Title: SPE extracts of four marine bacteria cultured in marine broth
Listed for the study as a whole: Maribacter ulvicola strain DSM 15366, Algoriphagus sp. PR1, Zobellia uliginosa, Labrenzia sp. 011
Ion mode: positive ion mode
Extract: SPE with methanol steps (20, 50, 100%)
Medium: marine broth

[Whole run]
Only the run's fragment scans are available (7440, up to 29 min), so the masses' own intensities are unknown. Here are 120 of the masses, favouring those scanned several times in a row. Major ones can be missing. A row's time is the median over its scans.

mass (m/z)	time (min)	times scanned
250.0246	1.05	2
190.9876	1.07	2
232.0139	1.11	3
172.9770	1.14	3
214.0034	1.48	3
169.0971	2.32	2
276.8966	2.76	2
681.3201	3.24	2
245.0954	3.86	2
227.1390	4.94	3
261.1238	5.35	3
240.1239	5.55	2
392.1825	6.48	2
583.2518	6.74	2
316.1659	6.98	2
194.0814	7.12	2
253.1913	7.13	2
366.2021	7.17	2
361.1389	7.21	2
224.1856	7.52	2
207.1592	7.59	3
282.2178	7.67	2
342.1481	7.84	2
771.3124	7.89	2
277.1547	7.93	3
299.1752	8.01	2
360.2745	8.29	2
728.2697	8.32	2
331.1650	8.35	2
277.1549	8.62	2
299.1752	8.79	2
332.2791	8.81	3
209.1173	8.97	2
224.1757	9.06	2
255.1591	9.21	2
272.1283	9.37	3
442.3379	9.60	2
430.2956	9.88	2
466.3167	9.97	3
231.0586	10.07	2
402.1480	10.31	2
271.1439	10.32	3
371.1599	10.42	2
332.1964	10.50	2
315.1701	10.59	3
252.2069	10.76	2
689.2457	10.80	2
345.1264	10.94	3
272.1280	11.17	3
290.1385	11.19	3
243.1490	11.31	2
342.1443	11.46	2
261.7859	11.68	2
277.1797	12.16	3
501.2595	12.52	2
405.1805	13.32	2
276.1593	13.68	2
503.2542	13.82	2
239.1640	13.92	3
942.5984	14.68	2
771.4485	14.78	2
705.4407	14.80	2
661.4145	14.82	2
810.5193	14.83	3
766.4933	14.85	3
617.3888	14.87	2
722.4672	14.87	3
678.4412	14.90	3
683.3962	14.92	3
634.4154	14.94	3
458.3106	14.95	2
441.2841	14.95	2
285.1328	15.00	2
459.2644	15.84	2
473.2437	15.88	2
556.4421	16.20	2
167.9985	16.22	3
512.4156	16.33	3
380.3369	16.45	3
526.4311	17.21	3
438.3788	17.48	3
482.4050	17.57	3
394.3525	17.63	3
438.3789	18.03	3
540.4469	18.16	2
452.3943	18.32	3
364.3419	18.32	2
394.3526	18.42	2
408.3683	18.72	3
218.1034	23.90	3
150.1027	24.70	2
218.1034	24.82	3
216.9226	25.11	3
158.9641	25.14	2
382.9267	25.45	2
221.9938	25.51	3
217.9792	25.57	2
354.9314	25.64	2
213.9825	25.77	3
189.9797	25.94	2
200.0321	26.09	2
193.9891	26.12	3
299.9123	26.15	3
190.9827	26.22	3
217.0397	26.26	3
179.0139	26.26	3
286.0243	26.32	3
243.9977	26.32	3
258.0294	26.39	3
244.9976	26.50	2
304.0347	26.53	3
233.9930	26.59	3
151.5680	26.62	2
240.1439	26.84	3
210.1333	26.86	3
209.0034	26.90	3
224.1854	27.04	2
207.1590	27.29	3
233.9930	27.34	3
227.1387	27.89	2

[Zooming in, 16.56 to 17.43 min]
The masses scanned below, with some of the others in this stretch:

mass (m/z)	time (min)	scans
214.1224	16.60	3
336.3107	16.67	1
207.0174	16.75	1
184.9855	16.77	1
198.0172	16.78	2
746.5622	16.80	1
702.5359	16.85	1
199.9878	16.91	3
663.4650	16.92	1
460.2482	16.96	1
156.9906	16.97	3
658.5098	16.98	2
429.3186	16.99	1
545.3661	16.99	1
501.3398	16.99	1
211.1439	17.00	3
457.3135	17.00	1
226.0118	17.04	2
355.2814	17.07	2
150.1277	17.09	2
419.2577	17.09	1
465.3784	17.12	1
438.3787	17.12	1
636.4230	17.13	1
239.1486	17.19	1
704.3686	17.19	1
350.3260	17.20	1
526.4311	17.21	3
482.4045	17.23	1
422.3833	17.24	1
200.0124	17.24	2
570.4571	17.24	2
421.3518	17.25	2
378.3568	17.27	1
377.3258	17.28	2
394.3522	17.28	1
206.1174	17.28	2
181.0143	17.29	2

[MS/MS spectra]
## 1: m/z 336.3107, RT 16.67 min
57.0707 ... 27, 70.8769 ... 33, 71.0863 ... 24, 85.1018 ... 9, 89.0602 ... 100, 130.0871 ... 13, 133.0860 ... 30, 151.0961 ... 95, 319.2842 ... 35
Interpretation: [M+NH4]+ of C18H38O4; a weak lead is Triethylene Glycol Monododecyl Ether, CCCCCCCCCCCCOCCOCCOCCO or something close to it. Confidence 0.69. Class: Organooxygen compounds.
Assigned peaks: m/z 57.0707 C4H9+ | m/z 71.0863 C5H11+ | m/z 85.1018 C6H13+ | m/z 151.0961 C6H15O4+ (loss of C12H27N) | m/z 319.2842 C18H39O4+ (loss of NH3)

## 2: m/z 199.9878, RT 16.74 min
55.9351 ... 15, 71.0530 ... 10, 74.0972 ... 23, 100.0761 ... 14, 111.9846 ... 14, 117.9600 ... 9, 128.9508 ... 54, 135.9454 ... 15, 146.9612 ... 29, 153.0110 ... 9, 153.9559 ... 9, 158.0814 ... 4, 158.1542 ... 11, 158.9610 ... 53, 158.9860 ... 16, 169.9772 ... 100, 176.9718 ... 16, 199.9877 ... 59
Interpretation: Reads as inorganic or metal-containing ion. Confidence 0.80.

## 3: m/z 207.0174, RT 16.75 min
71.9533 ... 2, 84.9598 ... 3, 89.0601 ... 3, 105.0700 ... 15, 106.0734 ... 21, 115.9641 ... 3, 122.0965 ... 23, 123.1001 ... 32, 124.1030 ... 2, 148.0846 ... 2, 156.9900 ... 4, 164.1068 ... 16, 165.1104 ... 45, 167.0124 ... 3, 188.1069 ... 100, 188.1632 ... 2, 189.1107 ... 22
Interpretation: Formula: undetermined. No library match.

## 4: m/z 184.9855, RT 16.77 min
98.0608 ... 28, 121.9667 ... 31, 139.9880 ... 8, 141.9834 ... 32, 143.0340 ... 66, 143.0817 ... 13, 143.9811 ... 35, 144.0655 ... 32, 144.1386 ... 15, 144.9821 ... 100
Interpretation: Formula: undetermined. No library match.

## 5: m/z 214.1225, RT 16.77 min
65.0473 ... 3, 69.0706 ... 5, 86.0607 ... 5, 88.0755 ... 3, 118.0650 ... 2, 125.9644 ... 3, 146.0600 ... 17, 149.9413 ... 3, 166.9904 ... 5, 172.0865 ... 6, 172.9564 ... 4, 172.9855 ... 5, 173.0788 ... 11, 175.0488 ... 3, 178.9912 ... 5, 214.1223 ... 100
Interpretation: C14H16NO+; most likely C14H15NO as [M+H]+. No structure assigned.

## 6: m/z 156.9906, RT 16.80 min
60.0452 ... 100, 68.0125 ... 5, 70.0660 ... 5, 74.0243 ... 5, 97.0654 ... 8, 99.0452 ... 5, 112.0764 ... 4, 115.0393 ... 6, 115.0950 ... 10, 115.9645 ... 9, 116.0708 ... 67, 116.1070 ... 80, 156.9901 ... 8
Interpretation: Formula: undetermined. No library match.

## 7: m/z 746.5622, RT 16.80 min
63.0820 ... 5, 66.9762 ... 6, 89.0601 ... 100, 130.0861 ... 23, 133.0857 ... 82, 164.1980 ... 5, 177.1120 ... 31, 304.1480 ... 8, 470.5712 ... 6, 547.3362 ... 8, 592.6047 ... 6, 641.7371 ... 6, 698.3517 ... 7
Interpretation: Ion formula probably C37H80NO13+. Confidence 0.90. Class: Organooxygen compounds.
Assigned peaks: m/z 89.0601 C4H9O2+ | m/z 133.0857 C6H13O3+ | m/z 177.1120 C8H17O4+

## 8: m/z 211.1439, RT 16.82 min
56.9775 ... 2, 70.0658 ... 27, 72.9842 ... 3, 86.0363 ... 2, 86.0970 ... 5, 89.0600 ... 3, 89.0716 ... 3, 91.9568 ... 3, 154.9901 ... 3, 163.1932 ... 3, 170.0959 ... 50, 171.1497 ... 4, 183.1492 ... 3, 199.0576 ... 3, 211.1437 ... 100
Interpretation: The ion is C11H19N2O2+.

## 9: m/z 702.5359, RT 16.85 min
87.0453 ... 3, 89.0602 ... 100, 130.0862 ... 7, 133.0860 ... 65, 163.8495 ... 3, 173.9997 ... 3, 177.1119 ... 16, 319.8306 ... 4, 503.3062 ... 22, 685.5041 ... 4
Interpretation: C35H76NO12+; most likely C35H72O12 as [M+NH4]+. No structure assigned. Confidence 0.86. Class: Organooxygen compounds.
Structure candidates for C35H72O12 [M+NH4]+, most likely first: CCCCCCCCCCCCCOCCOCCOCCOCCOCCOCCOCCOCCOCCOCCOCCO: 46% | CC(C)CCCCCCCCCCOCCOCCOCCOCCOCCOCCOCCOCCOCCOCCOCCO: 4% | something else: 50%
Assigned peaks: m/z 89.0602 C4H9O2+ | m/z 133.0860 C6H13O3+ | m/z 177.1119 C8H17O4+ | m/z 503.3062 C22H47O12+ (loss of C13H29N)

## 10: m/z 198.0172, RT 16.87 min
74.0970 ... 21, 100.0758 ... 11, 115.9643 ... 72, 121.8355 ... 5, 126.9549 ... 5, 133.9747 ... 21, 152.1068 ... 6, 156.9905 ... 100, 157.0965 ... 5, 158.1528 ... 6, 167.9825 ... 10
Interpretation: Formula: undetermined. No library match.

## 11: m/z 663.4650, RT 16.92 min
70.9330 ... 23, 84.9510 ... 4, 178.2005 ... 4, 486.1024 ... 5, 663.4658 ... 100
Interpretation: The ion is C33H68NaO11+. This ion alone may not settle the call.

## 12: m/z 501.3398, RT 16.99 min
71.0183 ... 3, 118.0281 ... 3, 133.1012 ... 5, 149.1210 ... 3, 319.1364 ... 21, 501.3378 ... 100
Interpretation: Ion formula probably C25H50NaO8+. Confidence 0.70.
Structure candidates for C25H50O8 [M+Na]+, most likely first: CCCCCCCCCCCCCOCCOCCOCCOCCOCCOCC(=O)O: 28% | something else: 72%
Assigned peaks: m/z 133.1012 C10H13+ | m/z 319.1364 C12H24NaO8+ (loss of C13H26) | m/z 501.3378 C25H50NaO8+ precursor

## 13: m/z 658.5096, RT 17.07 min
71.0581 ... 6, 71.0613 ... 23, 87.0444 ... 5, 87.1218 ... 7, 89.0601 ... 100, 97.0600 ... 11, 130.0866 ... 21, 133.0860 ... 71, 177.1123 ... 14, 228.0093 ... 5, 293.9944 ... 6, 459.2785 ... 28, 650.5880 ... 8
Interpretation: The ion is C33H72NO11+. Confidence 0.97. Class: Organooxygen compounds.
Assigned peaks: m/z 87.0444 C4H7O2+ | m/z 89.0601 C4H9O2+ | m/z 133.0860 C6H13O3+ | m/z 177.1123 C8H17O4+ | m/z 459.2785 C20H43O11+ (loss of C13H29N)

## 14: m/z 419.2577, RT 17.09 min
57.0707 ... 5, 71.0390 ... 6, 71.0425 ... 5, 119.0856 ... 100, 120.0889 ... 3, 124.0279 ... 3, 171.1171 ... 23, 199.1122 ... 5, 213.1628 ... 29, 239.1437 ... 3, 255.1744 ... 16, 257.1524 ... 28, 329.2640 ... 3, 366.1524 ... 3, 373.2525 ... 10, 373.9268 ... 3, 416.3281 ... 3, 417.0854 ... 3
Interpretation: Ion formula probably C28H35O3+. Confidence 0.63.
Assigned peaks: m/z 57.0707 C4H9+ | m/z 119.0856 C9H11+ | m/z 171.1171 C13H15+ | m/z 199.1122 C14H15O+ | m/z 213.1628 C16H21+ | m/z 255.1744 C18H23O+ (loss of C10H12O2) | m/z 257.1524 C17H21O2+ (loss of C11H14O) | m/z 373.2525 C27H33O+ (loss of CH2O2)

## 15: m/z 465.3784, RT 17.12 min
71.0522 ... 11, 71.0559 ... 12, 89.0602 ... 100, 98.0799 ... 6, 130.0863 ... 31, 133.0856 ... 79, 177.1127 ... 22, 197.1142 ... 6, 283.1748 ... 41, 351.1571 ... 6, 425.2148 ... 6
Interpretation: C25H53O7+; most likely C25H52O7 as [M+H]+. No structure assigned. Confidence 0.96. Class: Organooxygen compounds.
Structure candidates for C25H52O7 [M+H]+, most likely first: CCCCCCCCCCCCCOCCOCCOCCOCCOCCOCCO: 18% | CCCCCCCCCCCC(C)OCCOCCOCCOCCOCCOCCO (in silico): 9% | something else: 73%
Assigned peaks: m/z 283.1748 C12H27O7+ (loss of C13H26)

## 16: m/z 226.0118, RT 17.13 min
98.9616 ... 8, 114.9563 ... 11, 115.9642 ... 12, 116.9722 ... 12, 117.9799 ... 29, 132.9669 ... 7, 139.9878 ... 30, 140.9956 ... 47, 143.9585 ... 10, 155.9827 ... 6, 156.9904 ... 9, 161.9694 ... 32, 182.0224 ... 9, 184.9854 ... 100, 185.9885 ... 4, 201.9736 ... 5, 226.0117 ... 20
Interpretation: Reads as inorganic or metal-containing ion. Confidence 0.80.

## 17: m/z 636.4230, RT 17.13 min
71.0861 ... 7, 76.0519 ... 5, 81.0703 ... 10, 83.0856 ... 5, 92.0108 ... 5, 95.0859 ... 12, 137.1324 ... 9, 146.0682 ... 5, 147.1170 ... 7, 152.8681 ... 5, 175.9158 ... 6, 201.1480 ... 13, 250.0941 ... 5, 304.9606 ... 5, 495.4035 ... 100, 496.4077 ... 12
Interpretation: Ion formula probably C32H63NO9P+. Confidence 0.87. Class: Glycerophospholipids.
Assigned peaks: m/z 71.0861 C5H11+ | m/z 81.0703 C6H9+ | m/z 83.0856 C6H11+ | m/z 95.0859 C7H11+ | m/z 137.1324 C10H17+ | m/z 147.1170 C11H15+ | m/z 201.1480 C11H21O3+ | m/z 495.4035 C30H55O5+ (loss of C2H8NO4P)

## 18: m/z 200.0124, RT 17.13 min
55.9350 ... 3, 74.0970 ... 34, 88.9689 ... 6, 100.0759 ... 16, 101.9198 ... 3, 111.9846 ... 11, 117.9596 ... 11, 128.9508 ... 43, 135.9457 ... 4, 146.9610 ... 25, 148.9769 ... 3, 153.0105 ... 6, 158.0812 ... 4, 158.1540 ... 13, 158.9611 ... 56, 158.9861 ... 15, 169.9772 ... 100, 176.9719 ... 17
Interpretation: Formula: undetermined. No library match.

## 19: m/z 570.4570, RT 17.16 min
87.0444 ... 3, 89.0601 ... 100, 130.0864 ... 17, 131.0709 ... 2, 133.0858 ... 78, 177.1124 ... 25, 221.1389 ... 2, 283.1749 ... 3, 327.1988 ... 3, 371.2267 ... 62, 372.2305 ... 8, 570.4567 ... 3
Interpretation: C29H64NO9+; most likely C29H60O9 as [M+NH4]+. No structure assigned. Confidence 0.95. Class: Organooxygen compounds.
Structure candidates for C29H60O9 [M+NH4]+, most likely first: CCCCCCCCCCCC(C)OCCOCCOCCOCCOCCOCCOCCOCCO: 26% | CCCCCCCCCCCCCOCCOCCOCCOCCOCCOCCOCCOCCO: 14% | CCCCCCCCCCC(CC)OCCOCCOCCOCCOCCOCCOCCOCCO (in silico): 4% | CCCCCCC(CCCCCC)OCCOCCOCCOCCOCCOCCOCCOCCO (in silico): 3% | something else: 53%
Assigned peaks: m/z 89.0601 C4H9O2+ | m/z 133.0858 C6H13O3+ | m/z 177.1124 C8H17O4+ | m/z 371.2267 C16H35O9+ (loss of C13H29N) | m/z 570.4567 C29H64NO9+ precursor

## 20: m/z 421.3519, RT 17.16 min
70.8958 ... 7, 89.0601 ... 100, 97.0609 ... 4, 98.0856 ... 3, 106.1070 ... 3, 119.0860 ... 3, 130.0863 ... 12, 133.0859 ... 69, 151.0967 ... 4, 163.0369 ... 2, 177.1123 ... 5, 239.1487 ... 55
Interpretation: C23H49O6+; most likely C23H48O6 as [M+H]+. No structure assigned. Confidence 0.98. Class: Organooxygen compounds.
Structure candidates for C23H48O6 [M+H]+, most likely first: 2-[2-[2-[2-(2-tridecoxyethoxy)ethoxy]ethoxy]ethoxy]ethanol, CCCCCCCCCCCCCOCCOCCOCCOCCOCCO: 16% | CCCCCCCCCCCC(C)OCCOCCOCCOCCOCCO (in silico): 8% | something else: 76%
Assigned peaks: m/z 151.0967 C6H15O4+ | m/z 239.1487 C10H23O6+ (loss of C13H26)

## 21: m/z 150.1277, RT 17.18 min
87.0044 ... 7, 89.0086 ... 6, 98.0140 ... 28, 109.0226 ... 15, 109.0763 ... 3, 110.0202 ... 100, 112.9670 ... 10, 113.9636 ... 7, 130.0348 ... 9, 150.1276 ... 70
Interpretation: Ion formula probably C10H16N+. The call may need more than this one scan. Some main peaks are unassigned, so the spectrum may be mixed.

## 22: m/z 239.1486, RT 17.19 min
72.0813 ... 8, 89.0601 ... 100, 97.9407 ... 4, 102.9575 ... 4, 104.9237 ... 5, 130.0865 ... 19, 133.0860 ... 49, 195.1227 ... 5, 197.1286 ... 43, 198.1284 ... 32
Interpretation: Likely pentaethylene glycol, OCCOCCOCCOCCOCCO (C10H22O6, [M+H]+). Confidence 0.76.
Structure candidates for C10H22O6 [M+H]+, most likely first: pentaethylene glycol, OCCOCCOCCOCCOCCO: 76% | something else: 24%
Assigned peaks: m/z 89.0601 C4H9O2+ (piece *CCOCCO) | m/z 133.0860 C6H13O3+ (piece *CCOCCOCCO) | m/z 195.1227 C8H19O5+ (loss of C2H4O)

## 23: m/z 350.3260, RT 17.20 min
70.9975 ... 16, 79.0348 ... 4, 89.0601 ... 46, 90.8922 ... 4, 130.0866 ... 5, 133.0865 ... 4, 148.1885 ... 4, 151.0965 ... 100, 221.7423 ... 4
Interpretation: C19H44NO4+; most likely C19H40O4 as [M+NH4]+. No structure assigned. Confidence 0.91. Class: Organooxygen compounds.
Structure candidates for C19H40O4 [M+NH4]+, most likely first: 2-[2-(2-tridecoxyethoxy)ethoxy]ethanol, CCCCCCCCCCCCCOCCOCCOCCO: 50% | 2-[2-(2-tridecan-2-yloxyethoxy)ethoxy]ethanol, CCCCCCCCCCCC(C)OCCOCCOCCO: 9% | something else: 41%
Assigned peaks: m/z 151.0965 C6H15O4+ (loss of C13H29N)

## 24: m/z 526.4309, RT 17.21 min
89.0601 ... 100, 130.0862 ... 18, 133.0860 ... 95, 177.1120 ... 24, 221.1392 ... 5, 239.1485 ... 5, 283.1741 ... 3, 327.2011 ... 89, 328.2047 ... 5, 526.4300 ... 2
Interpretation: C27H60NO8+; most likely C27H56O8 as [M+NH4]+. No structure assigned. Confidence 0.98. Class: Organooxygen compounds.
Structure candidates for C27H56O8 [M+NH4]+, most likely first: CCCCCCCCCCCCCOCCOCCOCCOCCOCCOCCOCCO: 19% | CCCCCCCCCCCC(C)OCCOCCOCCOCCOCCOCCOCCO (in silico): 10% | something else: 71%
Assigned peaks: m/z 239.1485 C10H23O6+ | m/z 327.2011 C14H31O8+ (loss of C13H29N) | m/z 526.4300 C27H60NO8+ precursor

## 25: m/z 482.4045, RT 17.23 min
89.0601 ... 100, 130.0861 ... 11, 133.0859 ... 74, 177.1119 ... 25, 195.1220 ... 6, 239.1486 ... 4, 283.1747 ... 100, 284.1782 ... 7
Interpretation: C25H56NO7+; most likely C25H52O7 as [M+NH4]+. No structure assigned. Confidence 0.88. Class: Organooxygen compounds.
Structure candidates for C25H52O7 [M+NH4]+, most likely first: CCCCCCCCCCCCCOCCOCCOCCOCCOCCOCCO: 27% | CCCCCCCCCCCC(C)OCCOCCOCCOCCOCCOCCO (in silico): 8% | something else: 65%
Assigned peaks: m/z 195.1220 C8H19O5+ | m/z 239.1486 C10H23O6+ | m/z 283.1747 C12H27O7+ (loss of C13H29N)

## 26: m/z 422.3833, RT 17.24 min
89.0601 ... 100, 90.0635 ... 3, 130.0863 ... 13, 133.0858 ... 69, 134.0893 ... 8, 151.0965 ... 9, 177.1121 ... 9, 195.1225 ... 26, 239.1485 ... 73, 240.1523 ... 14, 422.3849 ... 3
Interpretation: C23H52NO5+; most likely C23H48O5 as [M+NH4]+. No structure assigned. Confidence 0.88.
Structure candidates for C23H48O5 [M+NH4]+, most likely first: 2-[2-[2-(2-pentadecoxyethoxy)ethoxy]ethoxy]ethanol, CCCCCCCCCCCCCCCOCCOCCOCCOCCO: 48% | something else: 52%
Assigned peaks: m/z 151.0965 C6H15O4+ | m/z 195.1225 C8H19O5+ | m/z 422.3849 C23H52NO5+ precursor

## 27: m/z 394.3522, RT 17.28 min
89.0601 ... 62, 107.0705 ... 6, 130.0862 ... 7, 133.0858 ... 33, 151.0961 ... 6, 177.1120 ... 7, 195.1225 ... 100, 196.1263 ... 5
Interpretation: C21H48NO5+; most likely C21H44O5 as [M+NH4]+. No structure assigned. Confidence 0.98. Class: Organooxygen compounds.
Structure candidates for C21H44O5 [M+NH4]+, most likely first: 2-[2-[2-(2-tridecoxyethoxy)ethoxy]ethoxy]ethanol, CCCCCCCCCCCCCOCCOCCOCCOCCO: 13% | 2-[2-[2-(2-tridecan-7-yloxyethoxy)ethoxy]ethoxy]ethanol, CCCCCCC(CCCCCC)OCCOCCOCCOCCO: 6% | CCCCCCCCCCCC(C)OCCOCCOCCOCCO (in silico): 4% | something else: 77%
Assigned peaks: m/z 107.0705 C4H11O3+ | m/z 151.0961 C6H15O4+ | m/z 195.1225 C8H19O5+ (loss of C13H29N)

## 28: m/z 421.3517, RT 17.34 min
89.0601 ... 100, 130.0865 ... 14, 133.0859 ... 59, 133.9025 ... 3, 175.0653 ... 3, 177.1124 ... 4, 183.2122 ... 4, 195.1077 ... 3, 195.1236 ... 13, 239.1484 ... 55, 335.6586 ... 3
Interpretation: C23H49O6+; most likely C23H48O6 as [M+H]+. No structure assigned. Confidence 0.98. Class: Organooxygen compounds.
Structure candidates for C23H48O6 [M+H]+, most likely first: 2-[2-[2-[2-(2-tridecoxyethoxy)ethoxy]ethoxy]ethoxy]ethanol, CCCCCCCCCCCCCOCCOCCOCCOCCOCCO: 16% | CCCCCCCCCCCC(C)OCCOCCOCCOCCOCCO (in silico): 8% | something else: 76%
Assigned peaks: m/z 195.1236 C8H19O5+ | m/z 239.1484 C10H23O6+ (loss of C13H26)

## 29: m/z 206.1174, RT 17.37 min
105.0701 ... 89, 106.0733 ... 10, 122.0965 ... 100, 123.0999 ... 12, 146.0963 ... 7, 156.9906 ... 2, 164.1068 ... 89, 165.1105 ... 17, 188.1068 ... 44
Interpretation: C12H16NO2+; most likely C12H15NO2 as [M+H]+. No structure assigned. Confidence 0.99.
Assigned peaks: m/z 105.0701 C8H9+ (loss of C4H7NO2) | m/z 122.0965 C8H12N+ (loss of C4H4O2) | m/z 146.0963 C10H12N+ (loss of C2H4O2) | m/z 164.1068 C10H14NO+ (loss of C2H2O) | m/z 188.1068 C12H14NO+ (loss of H2O)

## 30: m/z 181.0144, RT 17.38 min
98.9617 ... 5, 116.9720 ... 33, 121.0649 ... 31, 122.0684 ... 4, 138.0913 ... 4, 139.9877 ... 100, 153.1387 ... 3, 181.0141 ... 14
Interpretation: Reads as inorganic or metal-containing ion. A better scan would help confirm this. Confidence 0.78.

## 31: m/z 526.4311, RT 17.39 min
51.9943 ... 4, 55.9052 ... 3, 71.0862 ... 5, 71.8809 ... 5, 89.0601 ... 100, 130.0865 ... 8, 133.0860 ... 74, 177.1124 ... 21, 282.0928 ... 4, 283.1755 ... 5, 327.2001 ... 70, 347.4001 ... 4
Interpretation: C27H60NO8+; most likely C27H56O8 as [M+NH4]+. No structure assigned. Confidence 0.97. Class: Organooxygen compounds.
Structure candidates for C27H56O8 [M+NH4]+, most likely first: CCCCCCCCCCCCCOCCOCCOCCOCCOCCOCCOCCO: 19% | CCCCCCCCCCCC(C)OCCOCCOCCOCCOCCOCCOCCO (in silico): 10% | something else: 71%
Assigned peaks: m/z 71.0862 C5H11+ | m/z 283.1755 C12H27O7+ | m/z 327.2001 C14H31O8+ (loss of C13H29N)

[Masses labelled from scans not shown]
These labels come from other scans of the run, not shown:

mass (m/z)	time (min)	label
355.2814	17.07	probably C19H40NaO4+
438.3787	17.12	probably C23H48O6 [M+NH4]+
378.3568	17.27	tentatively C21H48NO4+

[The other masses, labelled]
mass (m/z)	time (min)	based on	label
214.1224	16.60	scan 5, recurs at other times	probably C14H15NO [M+H]+ (perhaps background, or a peak's tail)
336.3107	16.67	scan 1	tentatively Triethylene Glycol Monododecyl Ether or an isomer, C18H38O4 [M+NH4]+, usually a lab contaminant
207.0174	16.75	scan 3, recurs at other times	not assigned (perhaps background, or a peak's tail)
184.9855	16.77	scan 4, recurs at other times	not assigned (perhaps background, or a peak's tail)
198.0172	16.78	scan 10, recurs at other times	not assigned (perhaps background, or a peak's tail)
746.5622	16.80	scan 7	tentatively C37H80NO13+
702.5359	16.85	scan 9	probably C35H72O12 [M+NH4]+
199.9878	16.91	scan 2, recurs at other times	probably an inorganic or metal-containing ion (perhaps background, or a peak's tail)
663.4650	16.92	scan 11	probably C33H68NaO11+
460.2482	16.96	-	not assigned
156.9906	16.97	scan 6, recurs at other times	not assigned (perhaps background, or a peak's tail)
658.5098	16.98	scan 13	C33H72NO11+
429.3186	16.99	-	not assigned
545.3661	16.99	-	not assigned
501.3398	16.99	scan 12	tentatively C25H50NaO8+
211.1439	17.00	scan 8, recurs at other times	probably C11H19N2O2+ (perhaps background, or a peak's tail)
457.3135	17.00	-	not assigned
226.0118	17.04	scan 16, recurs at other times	probably an inorganic or metal-containing ion (perhaps background, or a peak's tail)
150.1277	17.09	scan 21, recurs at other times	tentatively C10H16N+ (the spectrum may be mixed) (perhaps background, or a peak's tail)
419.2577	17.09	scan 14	tentatively C28H35O3+
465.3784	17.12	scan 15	probably C25H52O7 [M+H]+
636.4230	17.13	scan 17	tentatively C32H63NO9P+
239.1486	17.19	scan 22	likely pentaethylene glycol, C10H22O6 [M+H]+, usually a lab contaminant
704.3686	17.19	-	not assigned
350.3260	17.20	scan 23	probably C19H40O4 [M+NH4]+
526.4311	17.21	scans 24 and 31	probably C27H56O8 [M+NH4]+, in a PEG-type series, so probably a contaminant
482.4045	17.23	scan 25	probably C25H52O7 [M+NH4]+
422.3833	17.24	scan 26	probably C23H48O5 [M+NH4]+
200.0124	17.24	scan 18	not assigned
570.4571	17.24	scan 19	probably C29H60O9 [M+NH4]+, in a PEG-type series, so probably a contaminant
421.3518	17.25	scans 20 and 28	probably C23H48O6 [M+H]+
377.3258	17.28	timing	probably [M+H]+ of the molecule that gives 394.3522 (C21H44O5), in a PEG-type series, so probably a contaminant
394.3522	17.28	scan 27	probably C21H44O5 [M+NH4]+, in a PEG-type series, so probably a contaminant
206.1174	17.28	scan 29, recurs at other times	probably C12H15NO2 [M+H]+ (perhaps background, or a peak's tail)
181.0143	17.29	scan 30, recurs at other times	probably an inorganic or metal-containing ion (perhaps background, or a peak's tail)

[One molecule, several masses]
- At 17.28 min, 2 masses probably come from one molecule, C21H44O5, in a PEG-type series, so probably a contaminant: 394.3522 [M+NH4]+ and 377.3258 [M+H]+.